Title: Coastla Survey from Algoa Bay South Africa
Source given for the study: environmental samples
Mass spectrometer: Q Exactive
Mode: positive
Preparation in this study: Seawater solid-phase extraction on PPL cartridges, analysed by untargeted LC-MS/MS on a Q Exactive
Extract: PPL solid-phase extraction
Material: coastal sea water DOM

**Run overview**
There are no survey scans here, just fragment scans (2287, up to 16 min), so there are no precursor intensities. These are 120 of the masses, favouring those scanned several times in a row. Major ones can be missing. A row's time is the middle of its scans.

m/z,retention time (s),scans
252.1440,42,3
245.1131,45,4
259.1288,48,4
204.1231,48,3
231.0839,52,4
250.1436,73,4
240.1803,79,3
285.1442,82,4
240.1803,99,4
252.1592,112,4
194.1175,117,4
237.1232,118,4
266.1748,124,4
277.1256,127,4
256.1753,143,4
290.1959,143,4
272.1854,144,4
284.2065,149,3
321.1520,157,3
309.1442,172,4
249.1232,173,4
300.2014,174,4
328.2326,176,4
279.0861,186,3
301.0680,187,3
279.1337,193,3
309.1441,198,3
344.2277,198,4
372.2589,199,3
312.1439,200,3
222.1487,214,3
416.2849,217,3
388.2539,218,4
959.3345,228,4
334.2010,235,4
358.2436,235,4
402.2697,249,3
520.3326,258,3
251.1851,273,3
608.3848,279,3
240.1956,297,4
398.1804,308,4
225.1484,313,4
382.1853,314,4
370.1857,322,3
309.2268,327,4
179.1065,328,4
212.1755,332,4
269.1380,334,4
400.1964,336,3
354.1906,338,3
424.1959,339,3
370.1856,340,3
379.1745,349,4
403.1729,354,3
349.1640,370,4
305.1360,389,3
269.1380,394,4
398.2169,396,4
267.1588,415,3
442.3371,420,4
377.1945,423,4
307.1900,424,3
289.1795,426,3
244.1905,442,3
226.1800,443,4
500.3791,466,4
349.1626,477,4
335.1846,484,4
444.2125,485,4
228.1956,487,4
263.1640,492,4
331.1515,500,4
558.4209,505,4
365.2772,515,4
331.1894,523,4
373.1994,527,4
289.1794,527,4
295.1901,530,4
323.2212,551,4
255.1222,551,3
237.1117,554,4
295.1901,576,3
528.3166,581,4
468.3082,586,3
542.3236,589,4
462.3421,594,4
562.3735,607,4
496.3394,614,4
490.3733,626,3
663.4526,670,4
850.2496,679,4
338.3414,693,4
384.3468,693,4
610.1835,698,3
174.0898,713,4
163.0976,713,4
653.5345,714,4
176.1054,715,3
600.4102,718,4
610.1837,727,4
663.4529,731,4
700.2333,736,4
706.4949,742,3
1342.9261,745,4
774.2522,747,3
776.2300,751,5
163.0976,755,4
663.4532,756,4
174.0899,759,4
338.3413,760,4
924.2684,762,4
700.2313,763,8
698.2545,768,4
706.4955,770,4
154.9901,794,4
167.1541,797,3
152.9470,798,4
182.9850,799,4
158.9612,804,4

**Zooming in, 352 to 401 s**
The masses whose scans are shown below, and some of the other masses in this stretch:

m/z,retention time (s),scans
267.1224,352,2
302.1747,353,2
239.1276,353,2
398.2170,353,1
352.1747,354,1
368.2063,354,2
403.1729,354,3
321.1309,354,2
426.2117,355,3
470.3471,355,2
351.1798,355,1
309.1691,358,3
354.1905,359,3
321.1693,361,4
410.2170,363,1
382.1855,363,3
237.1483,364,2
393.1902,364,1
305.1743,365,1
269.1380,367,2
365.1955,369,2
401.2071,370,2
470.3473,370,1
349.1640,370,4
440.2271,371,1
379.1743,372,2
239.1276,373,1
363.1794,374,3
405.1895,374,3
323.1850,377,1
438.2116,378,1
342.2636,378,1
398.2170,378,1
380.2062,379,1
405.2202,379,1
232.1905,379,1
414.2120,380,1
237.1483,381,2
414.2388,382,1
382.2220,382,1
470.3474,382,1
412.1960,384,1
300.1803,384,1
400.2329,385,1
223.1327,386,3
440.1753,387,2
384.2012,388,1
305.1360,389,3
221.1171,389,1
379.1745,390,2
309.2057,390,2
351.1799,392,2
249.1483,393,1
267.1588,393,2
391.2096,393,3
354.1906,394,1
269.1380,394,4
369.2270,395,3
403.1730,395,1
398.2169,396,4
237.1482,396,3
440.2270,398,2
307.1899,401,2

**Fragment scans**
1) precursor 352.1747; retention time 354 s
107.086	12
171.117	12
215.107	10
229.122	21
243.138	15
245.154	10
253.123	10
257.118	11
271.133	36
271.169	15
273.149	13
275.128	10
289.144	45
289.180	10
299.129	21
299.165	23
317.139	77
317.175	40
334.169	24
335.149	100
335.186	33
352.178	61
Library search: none. Candidate ion formulas, none certain: C18H26NO6+ 0.85. Under C18H26NO6+: assigned ions: 335.149 C18H23O6+, 317.139 C18H21O5+, 299.129 C18H19O4+, 289.144 C17H21O4+, 275.128 C16H19O4+, 273.149 C17H21O3+, 271.133 C17H19O3+, 257.118 C16H17O3+, 253.123 C17H17O2+, 245.154 C16H21O2+, 243.138 C16H19O2+, 229.122 C15H17O2+, 215.107 C14H15O2+, 171.117 C13H15+, 107.086 C8H11+. Neutral losses: NH3 to 335.149, H2O + NH3 to 317.139.

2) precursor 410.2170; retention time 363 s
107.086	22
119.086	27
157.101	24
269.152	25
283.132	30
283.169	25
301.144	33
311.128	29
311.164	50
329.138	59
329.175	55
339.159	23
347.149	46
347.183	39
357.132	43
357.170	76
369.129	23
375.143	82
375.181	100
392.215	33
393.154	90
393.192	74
Ion C21H32NO7+, likely [M+NH4]+ of C21H28O7; structure open.
Peak assignments: 107.086 C8H11+; 119.086 C9H11+; 157.101 C12H13+; 283.169 C19H23O2+; 301.144 C18H21O4+; 311.128 C19H19O4+; 311.164 C20H23O3+; 329.138 C19H21O5+; 329.175 C20H25O4+; 339.159 C21H23O4+; 347.149 C19H23O6+; 357.170 C21H25O5+ loss of 2 H2O + NH3; 375.181 C21H27O6+ loss of H2O + NH3; 393.192 C21H29O7+ loss of NH3

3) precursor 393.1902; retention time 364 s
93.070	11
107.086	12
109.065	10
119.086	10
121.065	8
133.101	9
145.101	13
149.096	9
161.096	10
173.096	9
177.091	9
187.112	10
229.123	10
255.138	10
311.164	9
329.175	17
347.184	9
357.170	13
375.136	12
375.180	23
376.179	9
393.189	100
Elutes with scan 2, and together they fit one molecule, C21H28O7, as [M+NH4]+ there and [M+H]+ here. So this ion is probably C21H29O7+.
Peak assignments: 93.070 C7H9+; 107.086 C8H11+; 109.065 C7H9O+; 119.086 C9H11+; 121.065 C8H9O+; 133.101 C10H13+; 145.101 C11H13+; 149.096 C10H13O+; 161.096 C11H13O+; 173.096 C12H13O+; 177.091 C11H13O2+; 187.112 C13H15O+; 229.123 C15H17O2+; 255.138 C17H19O2+; 311.164 C20H23O3+; 329.175 C20H25O4+ loss of CH2O2 + H2O; 357.170 C21H25O5+ loss of 2 H2O; 375.180 C21H27O6+ loss of H2O; 393.189 precursor

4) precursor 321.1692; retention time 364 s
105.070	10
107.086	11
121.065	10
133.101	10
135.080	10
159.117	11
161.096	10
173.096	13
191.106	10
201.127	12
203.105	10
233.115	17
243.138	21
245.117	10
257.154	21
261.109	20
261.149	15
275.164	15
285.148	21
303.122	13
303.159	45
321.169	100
Ion formula C18H25O5+; adduct and structure open.
Peak assignments: 105.070 C8H9+; 107.086 C8H11+; 121.065 C8H9O+; 133.101 C10H13+; 135.080 C9H11O+; 159.117 C12H15+; 161.096 C11H13O+; 173.096 C12H13O+; 201.127 C14H17O+; 243.138 C16H19O2+ loss of C2H6O3; 245.117 C15H17O3+ loss of C3H8O2; 257.154 C17H21O2+ loss of CH2O2 + H2O; 261.149 C16H21O3+ loss of C2H4O2; 275.164 C17H23O3+ loss of CH2O2; 285.148 C18H21O3+ loss of 2 H2O; 303.159 C18H23O4+ loss of H2O; 321.169 precursor

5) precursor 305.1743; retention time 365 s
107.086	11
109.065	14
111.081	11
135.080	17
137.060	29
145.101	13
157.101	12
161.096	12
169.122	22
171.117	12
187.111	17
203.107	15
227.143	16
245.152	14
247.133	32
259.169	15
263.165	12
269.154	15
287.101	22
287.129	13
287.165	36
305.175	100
Ion formula C18H25O4+; adduct and structure open.
Peak assignments: 107.086 C8H11+; 109.065 C7H9O+; 111.081 C7H11O+; 135.080 C9H11O+; 137.060 C8H9O2+; 145.101 C11H13+; 157.101 C12H13+; 161.096 C11H13O+; 169.122 C10H17O2+; 171.117 C13H15+; 187.111 C13H15O+; 203.107 C13H15O2+; 227.143 C16H19O+ loss of C2H6O3; 247.133 C15H19O3+ loss of C3H6O; 259.169 C17H23O2+ loss of CH2O2; 263.165 C16H23O3+ loss of C2H2O; 269.154 C18H21O2+ loss of 2 H2O; 287.165 C18H23O3+ loss of H2O; 305.175 precursor

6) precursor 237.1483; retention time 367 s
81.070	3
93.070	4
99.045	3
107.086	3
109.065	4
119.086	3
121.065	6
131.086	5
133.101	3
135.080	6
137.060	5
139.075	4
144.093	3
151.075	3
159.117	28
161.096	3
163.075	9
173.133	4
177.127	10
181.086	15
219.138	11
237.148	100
Ion C14H21O3+, likely [M+H]+ of C14H20O3; structure open.
Peak assignments: 81.070 C6H9+; 93.070 C7H9+; 99.045 C5H7O2+; 107.086 C8H11+; 109.065 C7H9O+; 119.086 C9H11+; 121.065 C8H9O+; 131.086 C10H11+; 133.101 C10H13+; 135.080 C9H11O+; 137.060 C8H9O2+; 139.075 C8H11O2+ loss of C6H10O; 151.075 C9H11O2+ loss of C5H10O; 159.117 C12H15+ loss of C2H6O3; 161.096 C11H13O+ loss of C3H8O2; 163.075 C10H11O2+ loss of C4H10O; 173.133 C13H17+ loss of CH2O2 + H2O; 177.127 C12H17O+ loss of C2H4O2; 181.086 C10H13O3+ loss of C4H8; 219.138 C14H19O2+ loss of H2O; 237.148 precursor

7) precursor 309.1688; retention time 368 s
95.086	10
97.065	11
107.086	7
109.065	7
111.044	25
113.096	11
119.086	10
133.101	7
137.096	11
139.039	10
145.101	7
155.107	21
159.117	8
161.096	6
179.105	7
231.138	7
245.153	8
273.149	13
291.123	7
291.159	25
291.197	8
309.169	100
Best ion formula, uncertain: C17H25O5+.
Peak assignments: 95.086 C7H11+; 97.065 C6H9O+; 107.086 C8H11+; 109.065 C7H9O+; 111.044 C6H7O2+; 113.096 C7H13O+; 119.086 C9H11+; 133.101 C10H13+; 137.096 C9H13O+; 139.039 C7H7O3+; 145.101 C11H13+; 155.107 C9H15O2+; 159.117 C12H15+; 161.096 C11H13O+; 231.138 C15H19O2+ loss of C2H6O3; 273.149 C17H21O3+ loss of 2 H2O; 291.159 C17H23O4+ loss of H2O; 309.169 precursor

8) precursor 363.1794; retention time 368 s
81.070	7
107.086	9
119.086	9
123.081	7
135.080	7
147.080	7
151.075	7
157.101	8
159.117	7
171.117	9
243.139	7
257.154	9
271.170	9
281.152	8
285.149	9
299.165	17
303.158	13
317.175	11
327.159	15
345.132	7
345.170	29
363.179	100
Ion formula C20H27O6+; adduct and structure open.
Peak assignments: 81.070 C6H9+; 107.086 C8H11+; 119.086 C9H11+; 123.081 C8H11O+; 135.080 C9H11O+; 147.080 C10H11O+; 151.075 C9H11O2+; 157.101 C12H13+; 159.117 C12H15+; 171.117 C13H15+; 243.139 C16H19O2+; 257.154 C17H21O2+; 271.170 C18H23O2+ loss of C2H4O4; 285.149 C18H21O3+ loss of C2H6O3; 299.165 C19H23O3+ loss of CH2O2 + H2O; 317.175 C19H25O4+ loss of CH2O2; 327.159 C20H23O4+ loss of 2 H2O; 345.170 C20H25O5+ loss of H2O; 363.179 precursor

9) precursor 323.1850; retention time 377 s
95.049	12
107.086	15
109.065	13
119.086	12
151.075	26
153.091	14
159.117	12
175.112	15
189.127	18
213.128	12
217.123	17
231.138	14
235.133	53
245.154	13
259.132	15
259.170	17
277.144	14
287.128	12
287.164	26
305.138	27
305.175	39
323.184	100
Ion formula C18H27O5+; adduct and structure open.
Peak assignments: 95.049 C6H7O+; 107.086 C8H11+; 109.065 C7H9O+; 119.086 C9H11+; 151.075 C9H11O2+; 153.091 C9H13O2+; 159.117 C12H15+; 175.112 C12H15O+; 189.127 C13H17O+; 213.128 C15H17O+; 217.123 C14H17O2+; 231.138 C15H19O2+ loss of C3H8O3; 235.133 C14H19O3+ loss of C4H8O2; 245.154 C16H21O2+ loss of C2H6O3; 259.170 C17H23O2+ loss of CH2O2 + H2O; 277.144 C16H21O4+ loss of C2H6O; 287.164 C18H23O3+ loss of 2 H2O; 305.175 C18H25O4+ loss of H2O; 323.184 precursor

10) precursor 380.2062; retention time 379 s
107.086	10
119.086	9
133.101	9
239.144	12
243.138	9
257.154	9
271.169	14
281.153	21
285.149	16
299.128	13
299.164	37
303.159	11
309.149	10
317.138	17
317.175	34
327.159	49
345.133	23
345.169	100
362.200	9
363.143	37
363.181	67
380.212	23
Ion C20H30NO6+, likely [M+NH4]+ of C20H26O6; structure open.
Peak assignments: 107.086 C8H11+; 119.086 C9H11+; 133.101 C10H13+; 239.144 C17H19O+; 243.138 C16H19O2+; 257.154 C17H21O2+; 271.169 C18H23O2+; 281.153 C19H21O2+; 285.149 C18H21O3+; 299.128 C18H19O4+; 299.164 C19H23O3+; 303.159 C18H23O4+ loss of C2H7NO2; 309.149 C20H21O3+; 317.138 C18H21O5+; 317.175 C19H25O4+ loss of CH5NO2; 345.169 C20H25O5+ loss of H2O + NH3; 363.181 C20H27O6+ loss of NH3; 380.212 precursor

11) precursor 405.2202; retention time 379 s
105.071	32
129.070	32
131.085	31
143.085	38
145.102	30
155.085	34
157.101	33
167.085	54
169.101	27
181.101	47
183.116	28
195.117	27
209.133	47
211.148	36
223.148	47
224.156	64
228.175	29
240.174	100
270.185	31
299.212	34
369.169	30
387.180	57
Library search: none. Formula: undetermined. Low-mass fragments fit 169.101 C13H13+, 145.102 C11H13+, 143.085 C11H11+, 131.085 C10H11+, 129.070 C10H9+, 105.071 C8H9+.

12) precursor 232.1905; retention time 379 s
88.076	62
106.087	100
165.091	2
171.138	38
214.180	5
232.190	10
Likely N,N-bis(2-hydroxyethyl)octanamide, CCCCCCCC(=O)N(CCO)CCO (C12H25NO3, [M+H]+). Class: Fatty Acyls.
Chance of each structure for C12H25NO3 [M+H]+: N,N-bis(2-hydroxyethyl)octanamide, CCCCCCCC(=O)N(CCO)CCO, p=78%; not listed, p=22%
Peak assignments: 88.076 C4H10NO+; 106.087 C4H12NO2+; 171.138 C10H19O2+ loss of C2H7NO; 214.180 C12H24NO2+ loss of H2O; 232.190 precursor

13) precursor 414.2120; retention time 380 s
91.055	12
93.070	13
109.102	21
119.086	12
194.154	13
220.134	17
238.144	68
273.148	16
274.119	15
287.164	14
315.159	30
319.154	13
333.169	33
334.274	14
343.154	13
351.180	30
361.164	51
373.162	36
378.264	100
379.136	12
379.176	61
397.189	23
Ion formula C20H32NO8+; adduct and structure open.
Peak assignments: 91.055 C7H7+; 93.070 C7H9+; 109.102 C8H13+; 119.086 C9H11+; 194.154 C12H20NO+; 220.134 C13H18NO2+; 238.144 C13H20NO3+; 315.159 C19H23O4+; 319.154 C18H23O5+; 343.154 C20H23O5+; 361.164 C20H25O6+ loss of 2 H2O + NH3; 379.176 C20H27O7+ loss of H2O + NH3

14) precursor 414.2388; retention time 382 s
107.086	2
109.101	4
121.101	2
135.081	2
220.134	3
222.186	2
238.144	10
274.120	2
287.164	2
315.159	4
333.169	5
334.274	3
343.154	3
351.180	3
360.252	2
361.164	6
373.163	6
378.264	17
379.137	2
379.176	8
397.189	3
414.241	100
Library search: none. Formula: undetermined. Neutral losses: HCl to 378.264, HPO3 to 334.274. Low-mass fragments fit 135.081 C9H11O+, 121.101 C9H13+, 109.101 C8H13+, 107.086 C8H11+.

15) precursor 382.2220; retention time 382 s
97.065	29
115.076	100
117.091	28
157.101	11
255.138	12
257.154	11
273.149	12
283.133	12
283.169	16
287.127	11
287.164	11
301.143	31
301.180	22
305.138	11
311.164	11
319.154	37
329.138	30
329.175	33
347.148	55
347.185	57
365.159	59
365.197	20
Ion C20H32NO6+, likely [M+NH4]+ of C20H28O6; structure open.
Peak assignments: 97.065 C6H9O+; 115.076 C6H11O2+; 117.091 C6H13O2+; 157.101 C12H13+; 255.138 C17H19O2+; 257.154 C17H21O2+; 273.149 C17H21O3+; 283.133 C18H19O3+; 287.127 C17H19O4+; 287.164 C18H23O3+; 301.143 C18H21O4+; 301.180 C19H25O3+; 305.138 C17H21O5+; 311.164 C20H23O3+; 319.154 C18H23O5+; 329.175 C20H25O4+ loss of 2 H2O + NH3; 347.185 C20H27O5+ loss of H2O + NH3; 365.197 C20H29O6+ loss of NH3

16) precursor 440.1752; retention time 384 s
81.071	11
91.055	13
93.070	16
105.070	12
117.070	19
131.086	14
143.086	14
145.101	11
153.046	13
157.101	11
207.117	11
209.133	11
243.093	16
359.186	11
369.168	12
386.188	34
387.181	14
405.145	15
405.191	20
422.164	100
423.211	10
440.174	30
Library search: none. Formula: undetermined. Low-mass fragments fit 157.101 C12H13+, 145.101 C11H13+, 143.086 C11H11+, 131.086 C10H11+, 117.070 C9H9+, 105.070 C8H9+, 93.070 C7H9+, 91.055 C7H7+, 81.071 C6H9+.

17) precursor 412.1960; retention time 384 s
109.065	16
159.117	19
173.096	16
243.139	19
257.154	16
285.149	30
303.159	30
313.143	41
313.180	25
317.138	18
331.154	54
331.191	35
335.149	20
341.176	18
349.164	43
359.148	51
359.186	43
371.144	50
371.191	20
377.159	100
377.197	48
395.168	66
Ion C20H30NO8+, likely [M+NH4]+ of C20H26O8; structure open.

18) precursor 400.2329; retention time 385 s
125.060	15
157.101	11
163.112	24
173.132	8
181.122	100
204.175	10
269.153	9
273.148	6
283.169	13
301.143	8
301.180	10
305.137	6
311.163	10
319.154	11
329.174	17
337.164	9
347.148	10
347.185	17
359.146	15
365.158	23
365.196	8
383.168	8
Ion C20H34NO7+, likely [M+NH4]+ of C20H30O7; structure open.
Peak assignments: 125.060 C7H9O2+; 157.101 C12H13+; 163.112 C11H15O+; 173.132 C13H17+; 181.122 C11H17O2+; 204.175 C14H22N+; 283.169 C19H23O2+; 301.143 C18H21O4+; 301.180 C19H25O3+; 319.154 C18H23O5+; 365.196 C20H29O6+ loss of H2O + NH3

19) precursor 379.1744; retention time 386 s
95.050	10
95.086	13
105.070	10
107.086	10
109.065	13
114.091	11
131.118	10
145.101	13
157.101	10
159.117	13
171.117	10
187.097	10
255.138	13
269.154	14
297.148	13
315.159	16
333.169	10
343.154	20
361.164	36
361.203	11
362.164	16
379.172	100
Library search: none. Formula: undetermined. Neutral losses: H2O to 361.164, 2 H2O to 343.154, CH2O2 + H2O to 315.159. Low-mass fragments fit 171.117 C13H15+, 157.101 C12H13+, 145.101 C11H13+, 131.118 C6H15N2O+, 114.091 C6H12NO+, 109.065 C7H9O+, 107.086 C8H11+, 105.070 C8H9+, 95.086 C7H11+, 95.050 C6H7O+.

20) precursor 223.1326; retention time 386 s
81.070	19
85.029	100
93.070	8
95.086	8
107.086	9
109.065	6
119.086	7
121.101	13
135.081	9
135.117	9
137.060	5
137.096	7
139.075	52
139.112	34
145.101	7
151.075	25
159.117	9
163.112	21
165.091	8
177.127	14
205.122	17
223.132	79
Ion formula C13H19O3+; adduct and structure open.
Peak assignments: 81.070 C6H9+; 85.029 C4H5O2+; 93.070 C7H9+; 95.086 C7H11+; 107.086 C8H11+; 109.065 C7H9O+; 119.086 C9H11+; 121.101 C9H13+; 135.081 C9H11O+ loss of C4H8O2; 135.117 C10H15+ loss of C3H4O3; 137.060 C8H9O2+ loss of C5H10O; 137.096 C9H13O+ loss of C4H6O2; 139.075 C8H11O2+ loss of C5H8O; 139.112 C9H15O+ loss of C4H4O2; 145.101 C11H13+ loss of C2H6O3; 151.075 C9H11O2+ loss of C4H8O; 159.117 C12H15+ loss of CH2O2 + H2O; 163.112 C11H15O+ loss of C2H4O2; 165.091 C10H13O2+ loss of C3H6O; 177.127 C12H17O+ loss of CH2O2; 205.122 C13H17O2+ loss of H2O; 223.132 precursor

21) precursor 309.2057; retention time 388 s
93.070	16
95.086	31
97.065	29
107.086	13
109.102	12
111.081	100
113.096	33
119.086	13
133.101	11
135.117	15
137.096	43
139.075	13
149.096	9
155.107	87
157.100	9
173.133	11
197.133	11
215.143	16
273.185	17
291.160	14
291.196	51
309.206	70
Ion formula C18H29O4+; adduct and structure open.
Peak assignments: 93.070 C7H9+; 95.086 C7H11+; 97.065 C6H9O+; 107.086 C8H11+; 109.102 C8H13+; 111.081 C7H11O+; 113.096 C7H13O+; 119.086 C9H11+; 133.101 C10H13+; 135.117 C10H15+; 137.096 C9H13O+; 139.075 C8H11O2+; 149.096 C10H13O+; 155.107 C9H15O2+; 173.133 C13H17+; 197.133 C15H17+; 215.143 C15H19O+; 273.185 C18H25O2+ loss of 2 H2O; 291.196 C18H27O3+ loss of H2O; 309.206 precursor

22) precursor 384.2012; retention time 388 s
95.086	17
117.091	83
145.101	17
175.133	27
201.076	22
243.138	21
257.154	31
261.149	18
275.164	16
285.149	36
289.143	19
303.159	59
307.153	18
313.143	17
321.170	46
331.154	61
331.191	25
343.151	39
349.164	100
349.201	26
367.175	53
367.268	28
Ion C19H30NO7+, likely [M+NH4]+ of C19H26O7; structure open.
Peak assignments: 95.086 C7H11+; 117.091 C6H13O2+; 145.101 C11H13+; 175.133 C9H19O3+; 201.076 C9H13O5+; 243.138 C16H19O2+; 257.154 C17H21O2+; 261.149 C16H21O3+; 275.164 C17H23O3+; 285.149 C18H21O3+; 289.143 C17H21O4+; 303.159 C18H23O4+; 313.143 C19H21O4+; 321.170 C18H25O5+ loss of CH5NO2; 331.154 C19H23O5+ loss of 2 H2O + NH3; 349.164 C19H25O6+ loss of H2O + NH3; 367.175 C19H27O7+ loss of NH3

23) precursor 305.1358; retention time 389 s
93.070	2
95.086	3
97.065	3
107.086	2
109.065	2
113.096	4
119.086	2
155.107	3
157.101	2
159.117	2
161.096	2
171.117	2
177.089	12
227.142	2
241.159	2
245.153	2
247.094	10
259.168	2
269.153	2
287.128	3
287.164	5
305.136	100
Ion C15H22NaO5+, likely [M+Na]+ of C15H22O5; structure open.
Peak assignments: 93.070 C7H9+; 95.086 C7H11+; 97.065 C6H9O+; 107.086 C8H11+; 109.065 C7H9O+; 113.096 C7H13O+; 119.086 C9H11+; 155.107 C9H15O2+; 157.101 C12H13+; 159.117 C12H15+; 161.096 C11H13O+; 171.117 C13H15+; 177.089 C9H14NaO2+; 227.142 C14H20NaO+ loss of CH2O4; 247.094 C12H16NaO4+ loss of C3H6O; 305.136 precursor

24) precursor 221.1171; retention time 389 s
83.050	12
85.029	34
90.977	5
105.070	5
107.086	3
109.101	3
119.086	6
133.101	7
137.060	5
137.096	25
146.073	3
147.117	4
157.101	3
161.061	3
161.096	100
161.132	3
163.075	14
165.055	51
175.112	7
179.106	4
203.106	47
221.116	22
Ion formula C13H17O3+; adduct and structure open.
Peak assignments: 83.050 C5H7O+; 85.029 C4H5O2+; 105.070 C8H9+; 119.086 C9H11+; 133.101 C10H13+ loss of C3H4O3; 137.060 C8H9O2+ loss of C5H8O; 137.096 C9H13O+ loss of C4H4O2; 147.117 C11H15+ loss of C2H2O3; 161.096 C11H13O+ loss of C2H4O2; 163.075 C10H11O2+ loss of C3H6O; 165.055 C9H9O3+ loss of C4H8; 175.112 C12H15O+ loss of CH2O2; 203.106 C13H15O2+ loss of H2O; 221.116 precursor

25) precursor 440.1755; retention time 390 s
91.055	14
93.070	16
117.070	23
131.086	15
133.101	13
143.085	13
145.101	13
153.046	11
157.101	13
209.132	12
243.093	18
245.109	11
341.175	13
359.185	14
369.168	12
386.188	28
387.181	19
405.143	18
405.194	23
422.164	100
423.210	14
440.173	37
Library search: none. Formula: undetermined. Low-mass fragments fit 157.101 C12H13+, 143.085 C11H11+, 133.101 C10H13+, 131.086 C10H11+, 117.070 C9H9+, 93.070 C7H9+, 91.055 C7H7+.

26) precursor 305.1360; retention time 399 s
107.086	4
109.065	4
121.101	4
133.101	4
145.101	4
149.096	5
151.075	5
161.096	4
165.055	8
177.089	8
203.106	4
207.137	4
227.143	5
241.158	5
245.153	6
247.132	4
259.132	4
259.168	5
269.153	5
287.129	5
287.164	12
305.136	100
Ion C15H22NaO5+, likely [M+Na]+ of C15H22O5; structure open. A better scan would help confirm this.
Peak assignments: 107.086 C8H11+; 109.065 C7H9O+; 121.101 C9H13+; 133.101 C10H13+; 145.101 C11H13+; 149.096 C10H13O+; 151.075 C9H11O2+; 161.096 C11H13O+; 165.055 C9H9O3+; 177.089 C9H14NaO2+; 203.106 C13H15O2+; 207.137 C13H19O2+ loss of C2H3NaO3; 305.136 precursor

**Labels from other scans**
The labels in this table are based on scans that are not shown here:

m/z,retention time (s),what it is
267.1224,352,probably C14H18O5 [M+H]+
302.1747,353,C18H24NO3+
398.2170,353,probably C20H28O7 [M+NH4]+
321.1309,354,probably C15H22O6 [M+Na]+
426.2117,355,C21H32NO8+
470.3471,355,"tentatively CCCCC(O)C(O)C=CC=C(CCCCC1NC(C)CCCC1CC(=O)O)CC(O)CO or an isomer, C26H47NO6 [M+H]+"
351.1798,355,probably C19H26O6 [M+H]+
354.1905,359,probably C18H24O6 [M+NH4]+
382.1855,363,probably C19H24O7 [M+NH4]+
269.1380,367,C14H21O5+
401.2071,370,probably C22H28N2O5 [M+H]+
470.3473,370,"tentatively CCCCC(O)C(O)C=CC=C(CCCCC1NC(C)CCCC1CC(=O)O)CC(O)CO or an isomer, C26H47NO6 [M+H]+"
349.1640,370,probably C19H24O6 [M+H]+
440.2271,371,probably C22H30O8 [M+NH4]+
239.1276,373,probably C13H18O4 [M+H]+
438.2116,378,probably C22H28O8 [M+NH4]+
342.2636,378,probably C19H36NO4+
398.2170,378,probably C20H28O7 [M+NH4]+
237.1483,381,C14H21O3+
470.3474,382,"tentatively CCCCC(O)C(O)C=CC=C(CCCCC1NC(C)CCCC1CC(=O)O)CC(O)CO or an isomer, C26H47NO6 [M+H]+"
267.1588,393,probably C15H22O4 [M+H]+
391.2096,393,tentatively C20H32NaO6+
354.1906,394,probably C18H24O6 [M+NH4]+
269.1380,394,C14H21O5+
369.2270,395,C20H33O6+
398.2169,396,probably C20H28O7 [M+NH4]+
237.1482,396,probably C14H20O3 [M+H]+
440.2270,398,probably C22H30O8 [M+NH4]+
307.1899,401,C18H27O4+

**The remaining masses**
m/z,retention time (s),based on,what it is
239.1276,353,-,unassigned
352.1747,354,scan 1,unassigned
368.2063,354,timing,probably [M+NH4]+ of the molecule that gives 351.1798 (C19H26O6)
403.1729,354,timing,probably [M+Na]+ of the molecule that gives 398.2170 (C20H28O7)
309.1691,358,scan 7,tentatively C17H25O5+
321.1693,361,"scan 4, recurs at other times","C18H25O5+ (perhaps background, or a peak's tail)"
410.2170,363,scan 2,probably C21H28O7 [M+NH4]+
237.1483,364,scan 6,probably C14H20O3 [M+H]+
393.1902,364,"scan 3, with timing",probably [M+H]+ of the molecule that gives 410.2170 (C21H28O7)
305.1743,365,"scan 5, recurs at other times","C18H25O4+ (perhaps background, or a peak's tail)"
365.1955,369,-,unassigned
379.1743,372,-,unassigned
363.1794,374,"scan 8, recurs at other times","C20H27O6+ (perhaps background, or a peak's tail)"
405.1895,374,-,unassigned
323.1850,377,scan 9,C18H27O5+
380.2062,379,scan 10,probably C20H26O6 [M+NH4]+
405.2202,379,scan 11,unassigned
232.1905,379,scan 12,"likely N,N-bis(2-hydroxyethyl)octanamide, C12H25NO3 [M+H]+, usually a lab contaminant"
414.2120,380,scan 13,C20H32NO8+
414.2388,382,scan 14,unassigned
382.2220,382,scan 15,probably C20H28O6 [M+NH4]+
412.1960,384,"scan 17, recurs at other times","probably C20H26O8 [M+NH4]+ (perhaps background, or a peak's tail)"
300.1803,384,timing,probably [M+NH4]+ of the molecule that gives 305.1360 (C15H22O5)
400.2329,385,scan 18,probably C20H30O7 [M+NH4]+
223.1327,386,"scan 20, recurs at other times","C13H19O3+ (perhaps background, or a peak's tail)"
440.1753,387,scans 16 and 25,unassigned
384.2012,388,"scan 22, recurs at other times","probably C19H26O7 [M+NH4]+ (perhaps background, or a peak's tail)"
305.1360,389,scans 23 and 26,probably C15H22O5 [M+Na]+
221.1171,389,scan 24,C13H17O3+
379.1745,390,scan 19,unassigned
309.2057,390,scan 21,C18H29O4+
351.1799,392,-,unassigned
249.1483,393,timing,probably [M+H-H2O]+ of the molecule that gives 267.1588 (C15H22O4)
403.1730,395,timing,probably [M+Na]+ of the molecule that gives 398.2169 (C20H28O7)

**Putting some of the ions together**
- At 353 s, 2 masses probably come from one molecule, C20H28O7: 398.2170 [M+NH4]+ and 403.1729 [M+Na]+.
- At 355 s, 2 masses probably come from one molecule, C19H26O6: 351.1798 [M+H]+ and 368.2063 [M+NH4]+.
- At 363 s, 2 masses probably come from one molecule, C21H28O7: 410.2170 [M+NH4]+ and 393.1902 [M+H]+.
- At 389 s, 2 masses probably come from one molecule, C15H22O5: 305.1360 [M+Na]+ and 300.1803 [M+NH4]+.
- At 393 s, 2 masses probably come from one molecule, C15H22O4: 267.1588 [M+H]+ and 249.1483 [M+H-H2O]+.
- At 396 s, 2 masses probably come from one molecule, C20H28O7: 398.2169 [M+NH4]+ and 403.1730 [M+Na]+.